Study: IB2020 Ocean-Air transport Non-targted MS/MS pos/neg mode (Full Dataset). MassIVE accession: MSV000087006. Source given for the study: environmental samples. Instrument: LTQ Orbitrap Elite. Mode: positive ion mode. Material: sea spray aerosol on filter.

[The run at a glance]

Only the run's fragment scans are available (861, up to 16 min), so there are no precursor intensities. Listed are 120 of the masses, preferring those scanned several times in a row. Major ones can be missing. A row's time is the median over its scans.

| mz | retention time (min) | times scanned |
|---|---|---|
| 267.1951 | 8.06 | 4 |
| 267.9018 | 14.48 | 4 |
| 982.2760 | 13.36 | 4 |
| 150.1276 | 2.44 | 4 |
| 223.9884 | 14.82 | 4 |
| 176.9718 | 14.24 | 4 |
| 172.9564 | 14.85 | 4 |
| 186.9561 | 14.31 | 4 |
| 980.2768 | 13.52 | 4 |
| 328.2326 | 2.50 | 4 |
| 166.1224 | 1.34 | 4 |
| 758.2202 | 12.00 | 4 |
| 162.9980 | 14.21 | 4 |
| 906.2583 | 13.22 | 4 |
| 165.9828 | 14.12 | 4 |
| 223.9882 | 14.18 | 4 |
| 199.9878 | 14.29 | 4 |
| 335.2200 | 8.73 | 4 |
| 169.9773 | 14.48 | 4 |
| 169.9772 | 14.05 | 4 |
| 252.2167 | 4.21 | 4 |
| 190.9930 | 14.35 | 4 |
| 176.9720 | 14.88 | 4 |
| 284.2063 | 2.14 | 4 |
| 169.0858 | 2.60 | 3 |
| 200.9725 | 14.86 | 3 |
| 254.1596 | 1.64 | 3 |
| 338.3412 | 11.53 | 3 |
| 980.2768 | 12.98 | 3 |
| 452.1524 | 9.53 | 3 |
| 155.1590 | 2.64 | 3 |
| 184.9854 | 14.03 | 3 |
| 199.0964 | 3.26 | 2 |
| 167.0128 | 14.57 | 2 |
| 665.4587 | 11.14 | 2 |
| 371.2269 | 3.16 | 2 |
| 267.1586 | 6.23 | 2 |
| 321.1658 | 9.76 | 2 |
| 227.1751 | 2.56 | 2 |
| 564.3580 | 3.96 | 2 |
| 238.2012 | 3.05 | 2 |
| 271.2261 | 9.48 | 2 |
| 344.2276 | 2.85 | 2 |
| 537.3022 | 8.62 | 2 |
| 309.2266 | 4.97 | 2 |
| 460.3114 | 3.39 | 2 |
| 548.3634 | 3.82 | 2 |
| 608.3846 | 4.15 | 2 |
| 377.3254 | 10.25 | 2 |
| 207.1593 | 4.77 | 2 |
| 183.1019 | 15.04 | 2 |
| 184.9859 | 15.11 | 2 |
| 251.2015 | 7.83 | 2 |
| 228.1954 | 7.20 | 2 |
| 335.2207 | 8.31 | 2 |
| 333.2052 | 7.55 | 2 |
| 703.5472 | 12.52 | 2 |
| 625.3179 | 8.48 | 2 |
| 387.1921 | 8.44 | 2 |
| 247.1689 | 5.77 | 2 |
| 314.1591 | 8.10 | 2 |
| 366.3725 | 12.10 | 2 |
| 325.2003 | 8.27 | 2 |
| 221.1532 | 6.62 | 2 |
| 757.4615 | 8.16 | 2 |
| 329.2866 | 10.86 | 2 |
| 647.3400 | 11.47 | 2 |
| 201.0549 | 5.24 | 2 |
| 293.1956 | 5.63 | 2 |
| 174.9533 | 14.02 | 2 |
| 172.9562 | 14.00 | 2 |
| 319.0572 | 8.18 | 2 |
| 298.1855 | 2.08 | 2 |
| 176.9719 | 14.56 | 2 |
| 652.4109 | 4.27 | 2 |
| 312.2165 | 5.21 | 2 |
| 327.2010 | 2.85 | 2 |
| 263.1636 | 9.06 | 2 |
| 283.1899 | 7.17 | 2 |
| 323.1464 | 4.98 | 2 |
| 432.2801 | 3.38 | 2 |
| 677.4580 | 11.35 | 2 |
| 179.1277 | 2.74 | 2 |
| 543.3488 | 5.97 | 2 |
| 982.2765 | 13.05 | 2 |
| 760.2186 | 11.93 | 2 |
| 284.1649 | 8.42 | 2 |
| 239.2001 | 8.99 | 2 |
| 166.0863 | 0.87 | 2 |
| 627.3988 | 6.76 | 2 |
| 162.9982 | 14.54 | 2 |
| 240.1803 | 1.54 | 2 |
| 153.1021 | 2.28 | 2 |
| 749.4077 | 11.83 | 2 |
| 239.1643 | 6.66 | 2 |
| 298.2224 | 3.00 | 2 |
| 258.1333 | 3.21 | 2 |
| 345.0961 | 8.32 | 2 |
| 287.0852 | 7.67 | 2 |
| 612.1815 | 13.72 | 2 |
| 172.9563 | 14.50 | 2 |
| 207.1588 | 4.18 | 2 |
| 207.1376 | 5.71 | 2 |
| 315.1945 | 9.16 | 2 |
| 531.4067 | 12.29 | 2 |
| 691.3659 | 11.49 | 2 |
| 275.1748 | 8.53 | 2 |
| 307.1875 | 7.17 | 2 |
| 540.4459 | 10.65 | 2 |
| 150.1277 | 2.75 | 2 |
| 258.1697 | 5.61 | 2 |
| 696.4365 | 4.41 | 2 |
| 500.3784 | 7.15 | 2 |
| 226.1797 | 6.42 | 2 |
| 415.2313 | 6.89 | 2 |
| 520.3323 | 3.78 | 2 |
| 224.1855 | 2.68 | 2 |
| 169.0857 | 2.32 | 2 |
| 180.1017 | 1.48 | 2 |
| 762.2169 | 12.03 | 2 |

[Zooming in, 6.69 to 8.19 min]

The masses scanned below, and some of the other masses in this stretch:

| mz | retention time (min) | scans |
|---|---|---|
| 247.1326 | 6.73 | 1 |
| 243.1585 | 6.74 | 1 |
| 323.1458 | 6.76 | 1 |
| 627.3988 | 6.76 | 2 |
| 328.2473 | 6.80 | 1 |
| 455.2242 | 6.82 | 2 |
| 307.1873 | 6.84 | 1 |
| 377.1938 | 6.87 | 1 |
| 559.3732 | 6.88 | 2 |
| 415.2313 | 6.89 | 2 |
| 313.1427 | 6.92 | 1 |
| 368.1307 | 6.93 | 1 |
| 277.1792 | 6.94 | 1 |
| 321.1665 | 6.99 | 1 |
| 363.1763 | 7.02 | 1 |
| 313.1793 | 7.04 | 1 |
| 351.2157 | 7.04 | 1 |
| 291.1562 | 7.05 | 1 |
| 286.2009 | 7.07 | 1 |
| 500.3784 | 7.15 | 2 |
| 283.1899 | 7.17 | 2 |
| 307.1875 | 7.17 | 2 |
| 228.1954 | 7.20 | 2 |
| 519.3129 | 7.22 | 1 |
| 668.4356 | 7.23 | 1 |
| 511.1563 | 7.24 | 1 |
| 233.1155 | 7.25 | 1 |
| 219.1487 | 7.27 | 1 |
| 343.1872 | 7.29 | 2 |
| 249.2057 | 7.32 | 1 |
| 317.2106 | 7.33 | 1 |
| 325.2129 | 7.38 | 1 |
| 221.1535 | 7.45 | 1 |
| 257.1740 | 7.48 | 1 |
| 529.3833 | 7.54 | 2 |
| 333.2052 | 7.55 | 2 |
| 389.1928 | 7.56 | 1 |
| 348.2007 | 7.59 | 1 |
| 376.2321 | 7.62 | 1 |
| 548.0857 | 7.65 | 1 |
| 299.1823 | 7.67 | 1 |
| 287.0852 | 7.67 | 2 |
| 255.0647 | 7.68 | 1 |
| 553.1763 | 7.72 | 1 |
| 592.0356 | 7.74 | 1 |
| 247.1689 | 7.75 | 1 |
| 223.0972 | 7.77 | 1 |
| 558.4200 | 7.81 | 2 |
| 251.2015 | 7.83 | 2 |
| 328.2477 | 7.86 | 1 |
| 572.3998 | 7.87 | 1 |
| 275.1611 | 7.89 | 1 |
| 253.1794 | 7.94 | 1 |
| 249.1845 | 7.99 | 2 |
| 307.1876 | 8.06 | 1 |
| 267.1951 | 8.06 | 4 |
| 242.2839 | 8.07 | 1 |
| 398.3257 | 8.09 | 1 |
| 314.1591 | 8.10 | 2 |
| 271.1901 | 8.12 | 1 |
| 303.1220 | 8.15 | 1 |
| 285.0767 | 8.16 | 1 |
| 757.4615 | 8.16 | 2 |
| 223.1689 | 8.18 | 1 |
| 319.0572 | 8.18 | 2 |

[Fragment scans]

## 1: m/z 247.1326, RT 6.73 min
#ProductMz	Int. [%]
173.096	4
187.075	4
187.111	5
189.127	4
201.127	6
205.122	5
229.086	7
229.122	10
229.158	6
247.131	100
Ion formula C15H19O3+; adduct and structure open.
Peak formulas, by exact mass:
247.131 C15H19O3+ precursor
229.122 C15H17O2+ (loss of H2O)
205.122 C13H17O2+ (loss of C2H2O)
201.127 C14H17O+ (loss of CH2O2)
189.127 C13H17O+ (loss of C2H2O2)
187.111 C13H15O+ (loss of C2H4O2)
187.075 C12H11O2+ (loss of C3H8O)
173.096 C12H13O+ (loss of C3H6O2)

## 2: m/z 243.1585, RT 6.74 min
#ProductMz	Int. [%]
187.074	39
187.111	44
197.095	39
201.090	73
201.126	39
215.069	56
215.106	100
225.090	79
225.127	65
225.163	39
Ion formula C13H23O4+; adduct and structure open. This ion alone may not settle the call.

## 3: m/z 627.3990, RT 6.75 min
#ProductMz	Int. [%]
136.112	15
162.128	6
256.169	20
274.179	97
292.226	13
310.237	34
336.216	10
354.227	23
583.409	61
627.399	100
Likely formula C36H54N2O7 ([M+H]+, ion C36H55N2O7+).
Peak formulas, by exact mass:
627.399 C36H55N2O7+ precursor
583.409 C35H55N2O5+ (loss of CO2)
354.227 C19H32NO5+
336.216 C19H30NO4+
310.237 C18H32NO3+
292.226 C18H30NO2+
274.179 C17H24NO2+
256.169 C17H22NO+
162.128 C11H16N+
136.112 C9H14N+

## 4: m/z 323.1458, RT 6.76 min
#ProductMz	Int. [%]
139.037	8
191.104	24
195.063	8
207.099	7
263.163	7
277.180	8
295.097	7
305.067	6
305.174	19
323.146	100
Likely formula C15H24O6 ([M+Na]+, ion C15H24NaO6+). This scan alone may not settle the call.
Peak formulas, by exact mass:
323.146 C15H24NaO6+ precursor
207.099 C10H16NaO3+
191.104 C10H16NaO2+

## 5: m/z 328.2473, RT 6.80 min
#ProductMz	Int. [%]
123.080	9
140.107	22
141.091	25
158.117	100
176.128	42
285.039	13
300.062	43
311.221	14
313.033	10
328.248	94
[M+H]+ of C18H33NO4; a weak lead is CC(C)CC1NC(=O)CCCCCCCC(C)OC(=O)CC1O or something close to it.
Peak formulas, by exact mass:
328.248 C18H34NO4+ precursor
311.221 C18H31O4+ (loss of NH3)
176.128 C8H18NO3+
158.117 C8H16NO2+
141.091 C8H13O2+
140.107 C8H14NO+
123.080 C8H11O+

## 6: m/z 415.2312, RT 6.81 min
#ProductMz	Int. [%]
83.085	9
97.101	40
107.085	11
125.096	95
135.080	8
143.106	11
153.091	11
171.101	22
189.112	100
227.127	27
Ion formula C21H35O8+; adduct and structure open.
Peak formulas, by exact mass:
227.127 C12H19O4+
189.112 C9H17O4+
171.101 C9H15O3+
153.091 C9H13O2+
143.106 C8H15O2+
135.080 C9H11O+
125.096 C8H13O+
107.085 C8H11+
97.101 C7H13+
83.085 C6H11+

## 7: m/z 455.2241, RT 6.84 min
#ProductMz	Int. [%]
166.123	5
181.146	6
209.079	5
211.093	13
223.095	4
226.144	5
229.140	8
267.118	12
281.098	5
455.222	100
Ion formula probably C21H36NaO9+.
Peak formulas, by exact mass:
455.222 C21H36NaO9+ precursor
281.098 C12H18NaO6+
229.140 C10H22NaO4+
211.093 C9H16NaO4+
209.079 C9H14NaO4+

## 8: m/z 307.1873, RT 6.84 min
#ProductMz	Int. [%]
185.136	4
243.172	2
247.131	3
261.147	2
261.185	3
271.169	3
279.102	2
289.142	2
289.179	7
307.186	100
Ion formula probably C16H28NaO4+. This scan alone may not settle the call.

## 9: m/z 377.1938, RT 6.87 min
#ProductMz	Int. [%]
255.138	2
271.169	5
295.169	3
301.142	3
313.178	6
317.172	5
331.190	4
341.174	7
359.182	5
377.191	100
Mass differences fit H2O to 359.182, 2 H2O to 341.174, C2H4O2 to 317.172, CH2O2 + H2O to 313.178.

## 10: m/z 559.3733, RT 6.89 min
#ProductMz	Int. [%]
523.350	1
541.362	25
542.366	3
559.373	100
Ion formula probably C32H51N2O6+.
Peak formulas, by exact mass:
559.373 C32H51N2O6+ precursor
541.362 C32H49N2O5+ (loss of H2O)
Possible structures for C32H50N2O6 [M+H]+ (probability):
CC1CC(C)CC(C)C(O)C(C#N)=CC=CCC(C2CCCC2C(=O)N2CCOCC2)OC(=O)CC(O)C(C)C1, p=0.12
CC1(C)CC(C(CC(=O)O)NC(=O)CON=C2C=C3CCC4C(CCC5(C)C4CCC5(C)O)C3(C)CC2)CCO1, p=0.04
something else, p=0.84

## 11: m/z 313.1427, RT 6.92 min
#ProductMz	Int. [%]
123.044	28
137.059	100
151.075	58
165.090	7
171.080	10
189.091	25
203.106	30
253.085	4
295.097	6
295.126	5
Ion formula C19H21O4+; adduct and structure open.
Peak formulas, by exact mass:
203.106 C13H15O2+
189.091 C12H13O2+
171.080 C12H11O+
165.090 C10H13O2+
151.075 C9H11O2+
137.059 C8H9O2+
123.044 C7H7O2+

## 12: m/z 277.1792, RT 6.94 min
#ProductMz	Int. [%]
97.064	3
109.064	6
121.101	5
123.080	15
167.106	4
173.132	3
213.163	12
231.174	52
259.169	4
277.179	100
[M+H]+ of C17H24O3; best candidate, uncertain: 13-Keto-8(14)-Podocarpen-18-oic acid, CC1(C(=O)O)CCCC2(C)C3CCC(=O)C=C3CCC12.
Peak formulas, by exact mass:
277.179 C17H25O3+ precursor
259.169 C17H23O2+ (loss of H2O)
231.174 C16H23O+ (loss of CH2O2)
213.163 C16H21+ (loss of CH2O2 + H2O)
173.132 C13H17+
167.106 C10H15O2+
123.080 C8H11O+
121.101 C9H13+
109.064 C7H9O+
97.064 C6H9O+
Possible structures for C17H24O3 [M+H]+ (probability):
13-Keto-8(14)-Podocarpen-18-oic acid, CC1(C(=O)O)CCCC2(C)C3CCC(=O)C=C3CCC12, p=0.59
CC1(C(=O)O)CCC2C(CCC3=CC(=O)CCC32C)C1, p=0.04
CC(C)=C1CC(C)(C(=O)O)C23CCCC12CC(=O)CC3, p=0.03
something else, p=0.34

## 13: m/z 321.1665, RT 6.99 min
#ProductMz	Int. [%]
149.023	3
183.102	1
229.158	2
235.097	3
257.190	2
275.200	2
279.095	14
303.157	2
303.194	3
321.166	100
Likely formula C16H26O5 ([M+Na]+, ion C16H26NaO5+).

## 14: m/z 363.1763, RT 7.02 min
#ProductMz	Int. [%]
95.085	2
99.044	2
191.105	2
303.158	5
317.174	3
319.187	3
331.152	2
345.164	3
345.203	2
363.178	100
Ion formula probably C18H28NaO6+. This scan alone may not settle the call.
Peak formulas, by exact mass:
363.178 C18H28NaO6+ precursor
319.187 C17H28NaO4+ (loss of CO2)
303.158 C18H23O4+
99.044 C5H7O2+
95.085 C7H11+

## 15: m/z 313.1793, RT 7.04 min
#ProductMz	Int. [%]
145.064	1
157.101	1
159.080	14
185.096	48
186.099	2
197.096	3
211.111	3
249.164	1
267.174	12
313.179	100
Ion formula C20H25O3+; adduct and structure open.
Peak formulas, by exact mass:
313.179 C20H25O3+ precursor
267.174 C19H23O+ (loss of CH2O2)
211.111 C15H15O+
197.096 C14H13O+
185.096 C13H13O+
159.080 C11H11O+

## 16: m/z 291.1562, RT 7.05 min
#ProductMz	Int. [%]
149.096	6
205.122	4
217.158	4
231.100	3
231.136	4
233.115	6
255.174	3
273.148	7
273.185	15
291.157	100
Ion formula probably C15H24NaO4+. Possibly formed in the source.

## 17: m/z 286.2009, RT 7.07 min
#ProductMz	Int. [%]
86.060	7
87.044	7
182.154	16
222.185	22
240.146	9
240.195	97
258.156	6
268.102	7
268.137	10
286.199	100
Ion formula C15H28NO4+; adduct and structure open. Class: Carboxylic acids and derivatives.
Peak formulas, by exact mass:
286.199 C15H28NO4+ precursor
240.195 C14H26NO2+ (loss of CH2O2)
222.185 C14H24NO+ (loss of CH2O2 + H2O)
182.154 C11H20NO+
87.044 C4H7O2+
86.060 C4H8NO+

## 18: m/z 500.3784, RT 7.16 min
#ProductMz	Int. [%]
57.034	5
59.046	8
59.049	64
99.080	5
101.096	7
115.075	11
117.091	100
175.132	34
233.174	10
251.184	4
Likely PPG (8), CC(O)COC(C)COC(C)COC(C)COC(C)COC(C)COC(C)COC(C)CO (C24H50O9, [M+NH4]+). Class: Organooxygen compounds.
Peak formulas, by exact mass:
233.174 C12H25O4+
175.132 C9H19O3+
117.091 C6H13O2+
115.075 C6H11O2+
101.096 C6H13O+
99.080 C6H11O+
59.049 C3H7O+
57.034 C3H5O+
Possible structures for C24H50O9 [M+NH4]+ (probability):
PPG (8), CC(O)COC(C)COC(C)COC(C)COC(C)COC(C)COC(C)COC(C)CO, p=0.85
something else, p=0.15

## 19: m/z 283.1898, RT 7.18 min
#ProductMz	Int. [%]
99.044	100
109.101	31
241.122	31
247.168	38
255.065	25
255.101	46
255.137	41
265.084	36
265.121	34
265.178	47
Likely formula C16H26O4 ([M+H]+, ion C16H27O4+).

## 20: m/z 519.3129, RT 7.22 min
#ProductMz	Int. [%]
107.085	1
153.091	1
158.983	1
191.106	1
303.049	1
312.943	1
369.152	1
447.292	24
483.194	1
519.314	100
Likely formula C24H48O10 ([M+Na]+, ion C24H48NaO10+). This scan alone may not settle the call.
Peak formulas, by exact mass:
519.314 C24H48NaO10+ precursor
447.292 C21H44NaO8+ (loss of C3H4O2)
191.106 C12H15O2+
Possible structures for C24H48O10 [M+Na]+ (probability):
CCCCCCCOCCOCCOCCOCCOCCOCCOCCOCCC(=O)O, p=0.35
CC(O)COC(C)COC(C)COC(C)COC(C)COC(C)COC(C)COCCC(=O)O, p=0.05
something else, p=0.60

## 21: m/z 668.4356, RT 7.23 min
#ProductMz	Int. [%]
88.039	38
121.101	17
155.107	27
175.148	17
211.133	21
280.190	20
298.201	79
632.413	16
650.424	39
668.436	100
Ion formula C36H62NO10+; adduct and structure open.
Peak formulas, by exact mass:
668.436 C36H62NO10+ precursor
650.424 C36H60NO9+ (loss of H2O)
632.413 C36H58NO8+ (loss of 2 H2O)
298.201 C16H28NO4+
280.190 C16H26NO3+
211.133 C12H19O3+
175.148 C13H19+
155.107 C9H15O2+
121.101 C9H13+
88.039 C3H6NO2+

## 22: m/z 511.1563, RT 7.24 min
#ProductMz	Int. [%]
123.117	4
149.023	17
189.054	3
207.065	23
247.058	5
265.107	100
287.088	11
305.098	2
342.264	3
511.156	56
Likely formula C25H28O10 ([M+Na]+, ion C25H28NaO10+).
Peak formulas, by exact mass:
511.156 C25H28NaO10+ precursor
287.088 C14H16NaO5+
265.107 C14H17O5+
247.058 C11H12NaO5+
207.065 C11H11O4+
149.023 C8H5O3+
Possible structures for C25H28O10 [M+Na]+ (probability):
CC(O)COC(=O)c1ccc(C(=O)OCC(C)OC(=O)c2ccc(C(=O)OCC(C)O)cc2)cc1, p=0.25
CC(O)COC(=O)c1ccccc1C(=O)OCC(C)OC(=O)c1ccccc1C(=O)OCC(C)O (in silico), p=0.06
something else, p=0.69

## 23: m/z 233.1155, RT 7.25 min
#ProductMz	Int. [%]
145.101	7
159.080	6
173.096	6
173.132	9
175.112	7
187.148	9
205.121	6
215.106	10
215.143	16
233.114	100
Mass differences fit H2O to 215.106, CO to 205.121. By mass alone: 173.132 C13H17+, 145.101 C11H13+.

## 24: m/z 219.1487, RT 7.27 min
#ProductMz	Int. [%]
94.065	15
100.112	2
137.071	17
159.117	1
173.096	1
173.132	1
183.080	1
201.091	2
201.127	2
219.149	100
Likely 1-cyclohexyl-3-phenylurea, O=C(Nc1ccccc1)NC1CCCCC1 (C13H18N2O, [M+H]+). Class: Benzene and substituted derivatives.
Peak formulas, by exact mass:
219.149 C13H19N2O+ precursor
173.096 C12H13O+ (loss of CH6N2)
159.117 C12H15+ (loss of CH4N2O)
137.071 C7H9N2O+ (loss of C6H10)
100.112 C6H14N+
94.065 C6H8N+
Possible structures for C13H18N2O [M+H]+ (probability):
1-cyclohexyl-3-phenylurea, O=C(Nc1ccccc1)NC1CCCCC1, p=0.76
something else, p=0.24

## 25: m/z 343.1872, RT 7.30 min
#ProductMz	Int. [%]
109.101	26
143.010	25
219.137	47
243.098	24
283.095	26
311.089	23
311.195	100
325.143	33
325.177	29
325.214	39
Ion formula probably C14H32O7P+. This scan alone may not settle the call.

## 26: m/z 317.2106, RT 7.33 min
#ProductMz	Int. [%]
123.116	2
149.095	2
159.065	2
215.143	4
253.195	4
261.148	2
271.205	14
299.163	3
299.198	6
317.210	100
Likely formula C20H28O3 ([M+H]+, ion C20H29O3+). Class: Prenol lipids.
Peak formulas, by exact mass:
317.210 C20H29O3+ precursor
271.205 C19H27O+ (loss of CH2O2)
261.148 C16H21O3+ (loss of C4H8)
253.195 C19H25+ (loss of CH2O2 + H2O)
215.143 C15H19O+
149.095 C10H13O+
123.116 C9H15+
Possible structures for C20H28O3 [M+H]+ (probability):
7-oxo-13-epi-pimara-8,15-dien-18-oic acid, C=CC1(C)CCC2=C(C1)C(=O)CC1C(C)(C(=O)O)CCCC21C, p=0.06
C=CC1(C)CCC2=C(CCC3C(C)(C(=O)O)CCCC23C)C1=O, p=0.06
C=CC1(C)CC2CCC3C(C)(C(=O)O)CCCC3(C)C2=CC1=O, p=0.03
something else, p=0.85

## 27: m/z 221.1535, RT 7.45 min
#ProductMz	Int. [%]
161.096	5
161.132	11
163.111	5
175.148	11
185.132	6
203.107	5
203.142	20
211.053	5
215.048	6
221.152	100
Ion formula C14H21O2+; adduct and structure open.
Peak formulas, by exact mass:
221.152 C14H21O2+ precursor
203.142 C14H19O+ (loss of H2O)
185.132 C14H17+ (loss of 2 H2O)
175.148 C13H19+ (loss of CH2O2)
163.111 C11H15O+ (loss of C3H6O)
161.132 C12H17+ (loss of C2H4O2)
161.096 C11H13O+ (loss of C3H8O)

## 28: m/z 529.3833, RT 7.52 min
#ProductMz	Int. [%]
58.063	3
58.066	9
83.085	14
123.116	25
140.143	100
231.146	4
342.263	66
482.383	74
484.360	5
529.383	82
Ion formula probably C28H53N2O7+.
Peak formulas, by exact mass:
529.383 C28H53N2O7+ precursor
342.263 C19H36NO4+
140.143 C9H18N+
123.116 C9H15+
83.085 C6H11+
58.066 C3H8N+

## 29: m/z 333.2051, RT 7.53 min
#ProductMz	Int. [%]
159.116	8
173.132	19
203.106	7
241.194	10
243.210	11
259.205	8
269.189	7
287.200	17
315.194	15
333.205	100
Ion formula C20H29O4+; adduct and structure open.
Peak formulas, by exact mass:
333.205 C20H29O4+ precursor
315.194 C20H27O3+ (loss of H2O)
287.200 C19H27O2+ (loss of CH2O2)
269.189 C19H25O+ (loss of CH2O2 + H2O)
259.205 C18H27O+ (loss of C2H2O3)
243.210 C18H27+ (loss of C2H2O4)
241.194 C18H25+ (loss of C2H4O4)
203.106 C13H15O2+
173.132 C13H17+
159.116 C12H15+

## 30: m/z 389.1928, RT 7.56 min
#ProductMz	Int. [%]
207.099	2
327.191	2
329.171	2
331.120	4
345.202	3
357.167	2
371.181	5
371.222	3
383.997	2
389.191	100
Ion formula probably C20H30NaO6+.
Peak formulas, by exact mass:
389.191 C20H30NaO6+ precursor
371.181 C20H28NaO5+ (loss of H2O)
357.167 C19H26NaO5+ (loss of CH4O)
329.171 C18H26NaO4+ (loss of C2H4O2)
327.191 C19H28NaO3+ (loss of CH2O3)
207.099 C10H16NaO3+

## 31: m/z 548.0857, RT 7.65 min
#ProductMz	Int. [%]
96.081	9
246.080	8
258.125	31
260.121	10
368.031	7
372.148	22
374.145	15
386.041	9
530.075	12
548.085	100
Mass differences fit H2O to 530.075. By mass alone: 96.081 C6H10N+.

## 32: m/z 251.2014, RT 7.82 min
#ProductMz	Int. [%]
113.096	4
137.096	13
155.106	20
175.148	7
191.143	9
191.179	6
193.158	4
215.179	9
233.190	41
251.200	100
By mass alone: 155.106 C9H15O2+, 137.096 C9H13O+, 113.096 C7H13O+.

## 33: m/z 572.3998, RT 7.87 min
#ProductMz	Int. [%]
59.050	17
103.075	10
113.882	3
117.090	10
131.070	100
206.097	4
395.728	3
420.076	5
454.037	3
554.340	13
Likely formula C27H54O11 ([M+NH4]+, ion C27H58NO11+).
Peak formulas, by exact mass:
131.070 C6H11O3+
117.090 C6H13O2+
103.075 C5H11O2+
59.050 C3H7O+
Possible structures for C27H54O11 [M+NH4]+ (probability):
CC(O)COC(C)COC(C)COC(C)COC(C)COC(C)COC(C)COC(C)COC(C)C(=O)O (in silico), p=0.10
CC(O)COC(C)COC(C)COC(C)C(=O)OC(C)COC(C)COC(C)COC(C)COC(C)CO, p=0.08
CC(O)COC(C)COC(C)COC(C)COC(C)COC(C)COC(C)COC(C)COCCC(=O)O, p=0.07
something else, p=0.75

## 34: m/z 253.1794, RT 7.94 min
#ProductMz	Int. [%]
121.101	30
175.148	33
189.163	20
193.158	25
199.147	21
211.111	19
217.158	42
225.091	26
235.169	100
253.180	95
Likely formula C15H24O3 ([M+H]+, ion C15H25O3+).
Peak formulas, by exact mass:
253.180 C15H25O3+ precursor
235.169 C15H23O2+ (loss of H2O)
217.158 C15H21O+ (loss of 2 H2O)
199.147 C15H19+ (loss of 3 H2O)
193.158 C13H21O+ (loss of C2H4O2)
189.163 C14H21+ (loss of CH2O2 + H2O)
175.148 C13H19+ (loss of C2H6O3)
121.101 C9H13+

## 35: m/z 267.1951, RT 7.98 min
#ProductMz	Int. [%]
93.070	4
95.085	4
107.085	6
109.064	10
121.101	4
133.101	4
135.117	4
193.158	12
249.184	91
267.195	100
Level 3: related to FA 18:2;O, with -C2H6 (-30.0470 Da). 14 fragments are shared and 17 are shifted. So [M+H]+ of C16H26O3. Treat the relationship as a lead only.
Peak formulas, by exact mass:
267.195 C16H27O3+ precursor
249.184 C16H25O2+ (loss of H2O)
135.117 C10H15+
133.101 C10H13+
121.101 C9H13+
109.064 C7H9O+
107.085 C8H11+
95.085 C7H11+
93.070 C7H9+

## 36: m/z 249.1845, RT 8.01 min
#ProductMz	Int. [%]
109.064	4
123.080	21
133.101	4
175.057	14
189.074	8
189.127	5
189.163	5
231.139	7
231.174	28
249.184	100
Elutes with scan 35, and the two masses fit one molecule, C16H26O3, as [M+H]+ there and [M+H-H2O]+ here. So this ion is probably C16H25O2+.
Peak formulas, by exact mass:
249.184 C16H25O2+ precursor
231.174 C16H23O+ (loss of H2O)
189.163 C14H21+ (loss of C2H4O2)
189.127 C13H17O+ (loss of C3H8O)
133.101 C10H13+
123.080 C8H11O+
109.064 C7H9O+
Possible structures for C16H24O2 [M+H]+ (probability):
CC1=C2CC3CC(CO)C(C)C2(CC1=O)C3(C)C, p=0.07
CCC12CCC3=C(C)C(=O)CCC3C1CCC2O, p=0.03
C=C1CC2(C)CC3C(C(C)(C)O)CC(C)(C2=O)C13, p=0.03
something else, p=0.87

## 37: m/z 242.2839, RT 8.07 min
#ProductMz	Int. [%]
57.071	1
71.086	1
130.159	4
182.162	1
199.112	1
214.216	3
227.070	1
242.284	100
Ion formula C16H36N+; adduct and structure open.
Peak formulas, by exact mass:
242.284 C16H36N+ precursor
130.159 C8H20N+
71.086 C5H11+
57.071 C4H9+

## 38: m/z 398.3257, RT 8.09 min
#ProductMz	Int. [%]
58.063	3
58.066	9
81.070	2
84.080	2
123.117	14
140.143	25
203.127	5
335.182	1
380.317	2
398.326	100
Ion formula C23H44NO4+; adduct and structure open.
Peak formulas, by exact mass:
398.326 C23H44NO4+ precursor
203.127 C10H19O4+
140.143 C9H18N+
123.117 C9H15+
84.080 C5H10N+
81.070 C6H9+
58.066 C3H8N+

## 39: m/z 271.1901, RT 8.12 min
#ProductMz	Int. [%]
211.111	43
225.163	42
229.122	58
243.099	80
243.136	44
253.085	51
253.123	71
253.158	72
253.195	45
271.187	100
Ion formula C15H27O4+; adduct and structure open. This scan alone may not settle the call.

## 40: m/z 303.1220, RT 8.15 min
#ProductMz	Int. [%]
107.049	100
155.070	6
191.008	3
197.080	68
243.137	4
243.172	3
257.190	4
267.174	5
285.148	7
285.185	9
[M+H]+ of C17H18O5; a weak lead is 4,2',6'-Trihydroxy-4'-methoxy-3'-methyldihydrochalcone, COc1cc(O)c(C(=O)CCc2ccc(O)cc2)c(O)c1C or something close to it.
Peak formulas, by exact mass:
197.080 C10H13O4+
155.070 C8H11O3+
107.049 C7H7O+

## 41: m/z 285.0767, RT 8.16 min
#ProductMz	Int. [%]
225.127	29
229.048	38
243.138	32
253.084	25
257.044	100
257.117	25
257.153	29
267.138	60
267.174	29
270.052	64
No annotation.

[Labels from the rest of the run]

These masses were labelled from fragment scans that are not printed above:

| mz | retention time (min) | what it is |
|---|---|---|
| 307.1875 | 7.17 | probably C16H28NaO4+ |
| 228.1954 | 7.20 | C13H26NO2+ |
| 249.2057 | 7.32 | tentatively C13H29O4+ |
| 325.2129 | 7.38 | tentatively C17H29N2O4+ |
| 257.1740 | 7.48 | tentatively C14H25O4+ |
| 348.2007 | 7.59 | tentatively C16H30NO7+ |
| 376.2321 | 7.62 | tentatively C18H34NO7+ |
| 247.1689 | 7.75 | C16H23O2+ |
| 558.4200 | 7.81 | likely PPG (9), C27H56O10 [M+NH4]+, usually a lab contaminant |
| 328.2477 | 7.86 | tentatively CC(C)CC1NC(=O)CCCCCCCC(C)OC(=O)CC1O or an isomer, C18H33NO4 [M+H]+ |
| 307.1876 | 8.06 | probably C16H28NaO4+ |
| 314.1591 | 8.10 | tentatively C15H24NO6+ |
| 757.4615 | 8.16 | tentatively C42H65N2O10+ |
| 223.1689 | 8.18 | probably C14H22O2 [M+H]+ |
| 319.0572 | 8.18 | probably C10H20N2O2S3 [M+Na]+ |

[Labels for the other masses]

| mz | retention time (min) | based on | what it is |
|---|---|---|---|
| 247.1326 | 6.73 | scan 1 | C15H19O3+ |
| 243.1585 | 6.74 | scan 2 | probably C13H23O4+ |
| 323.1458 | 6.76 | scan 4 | probably C15H24O6 [M+Na]+ |
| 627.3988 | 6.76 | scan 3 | probably C36H54N2O7 [M+H]+ |
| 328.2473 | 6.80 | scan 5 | tentatively CC(C)CC1NC(=O)CCCCCCCC(C)OC(=O)CC1O or an isomer, C18H33NO4 [M+H]+ |
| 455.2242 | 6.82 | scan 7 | tentatively C21H36NaO9+ |
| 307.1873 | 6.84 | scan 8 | tentatively C16H28NaO4+ |
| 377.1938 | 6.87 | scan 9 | unlabelled |
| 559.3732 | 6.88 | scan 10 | tentatively C32H51N2O6+ |
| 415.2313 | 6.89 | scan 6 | C21H35O8+ |
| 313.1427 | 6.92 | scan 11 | C19H21O4+ |
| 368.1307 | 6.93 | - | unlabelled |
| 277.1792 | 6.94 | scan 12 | tentatively 13-Keto-8(14)-Podocarpen-18-oic acid, C17H24O3 [M+H]+ |
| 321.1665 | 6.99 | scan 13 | probably C16H26O5 [M+Na]+ |
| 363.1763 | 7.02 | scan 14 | tentatively C18H28NaO6+ |
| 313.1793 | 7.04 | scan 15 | C20H25O3+ |
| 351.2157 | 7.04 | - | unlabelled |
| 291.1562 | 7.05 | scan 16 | tentatively C15H24NaO4+ |
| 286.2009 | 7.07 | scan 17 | C15H28NO4+ |
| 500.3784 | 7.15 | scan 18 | likely PPG (8), C24H50O9 [M+NH4]+, usually a lab contaminant |
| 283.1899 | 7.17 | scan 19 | probably C16H26O4 [M+H]+ |
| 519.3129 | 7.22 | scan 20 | probably C24H48O10 [M+Na]+ |
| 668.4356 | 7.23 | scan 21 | C36H62NO10+ |
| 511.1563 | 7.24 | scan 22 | probably C25H28O10 [M+Na]+ |
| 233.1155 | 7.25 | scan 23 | unlabelled |
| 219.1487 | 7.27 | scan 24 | likely 1-cyclohexyl-3-phenylurea, C13H18N2O [M+H]+ |
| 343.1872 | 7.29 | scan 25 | tentatively C14H32O7P+ |
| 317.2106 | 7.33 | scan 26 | probably C20H28O3 [M+H]+ |
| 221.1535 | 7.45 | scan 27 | C14H21O2+ |
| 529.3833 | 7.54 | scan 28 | tentatively C28H53N2O7+ |
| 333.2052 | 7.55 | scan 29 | C20H29O4+ |
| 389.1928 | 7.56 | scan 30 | tentatively C20H30NaO6+ |
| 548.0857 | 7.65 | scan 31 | unlabelled |
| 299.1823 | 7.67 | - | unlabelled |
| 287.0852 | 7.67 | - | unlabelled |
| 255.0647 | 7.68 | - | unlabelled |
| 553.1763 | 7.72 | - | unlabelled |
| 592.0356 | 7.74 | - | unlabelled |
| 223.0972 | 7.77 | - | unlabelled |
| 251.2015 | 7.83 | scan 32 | unlabelled |
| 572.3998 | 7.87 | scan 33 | probably C27H54O11 [M+NH4]+ |
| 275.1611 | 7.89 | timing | probably [M+Na]+ of the molecule that gives 253.1794 (C15H24O3) |
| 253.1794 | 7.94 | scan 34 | probably C15H24O3 [M+H]+ |
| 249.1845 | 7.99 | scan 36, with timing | probably [M+H-H2O]+ of the molecule that gives 267.1951 (C16H26O3) |
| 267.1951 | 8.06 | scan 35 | probably C16H26O3 [M+H]+ |
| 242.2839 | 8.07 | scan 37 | C16H36N+ |
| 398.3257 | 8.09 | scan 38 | C23H44NO4+ |
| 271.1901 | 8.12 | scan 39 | probably C15H27O4+ |
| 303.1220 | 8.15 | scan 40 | tentatively 4,2',6'-Trihydroxy-4'-methoxy-3'-methyldihydrochalcone or an isomer, C17H18O5 [M+H]+ |
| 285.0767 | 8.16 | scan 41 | unlabelled |

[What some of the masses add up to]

- At 7.94 min, 2 masses probably come from one molecule, C15H24O3: 253.1794 [M+H]+ and 275.1611 [M+Na]+.
- At 8.06 min, 2 masses probably come from one molecule, C16H26O3: 267.1951 [M+H]+ and 249.1845 [M+H-H2O]+.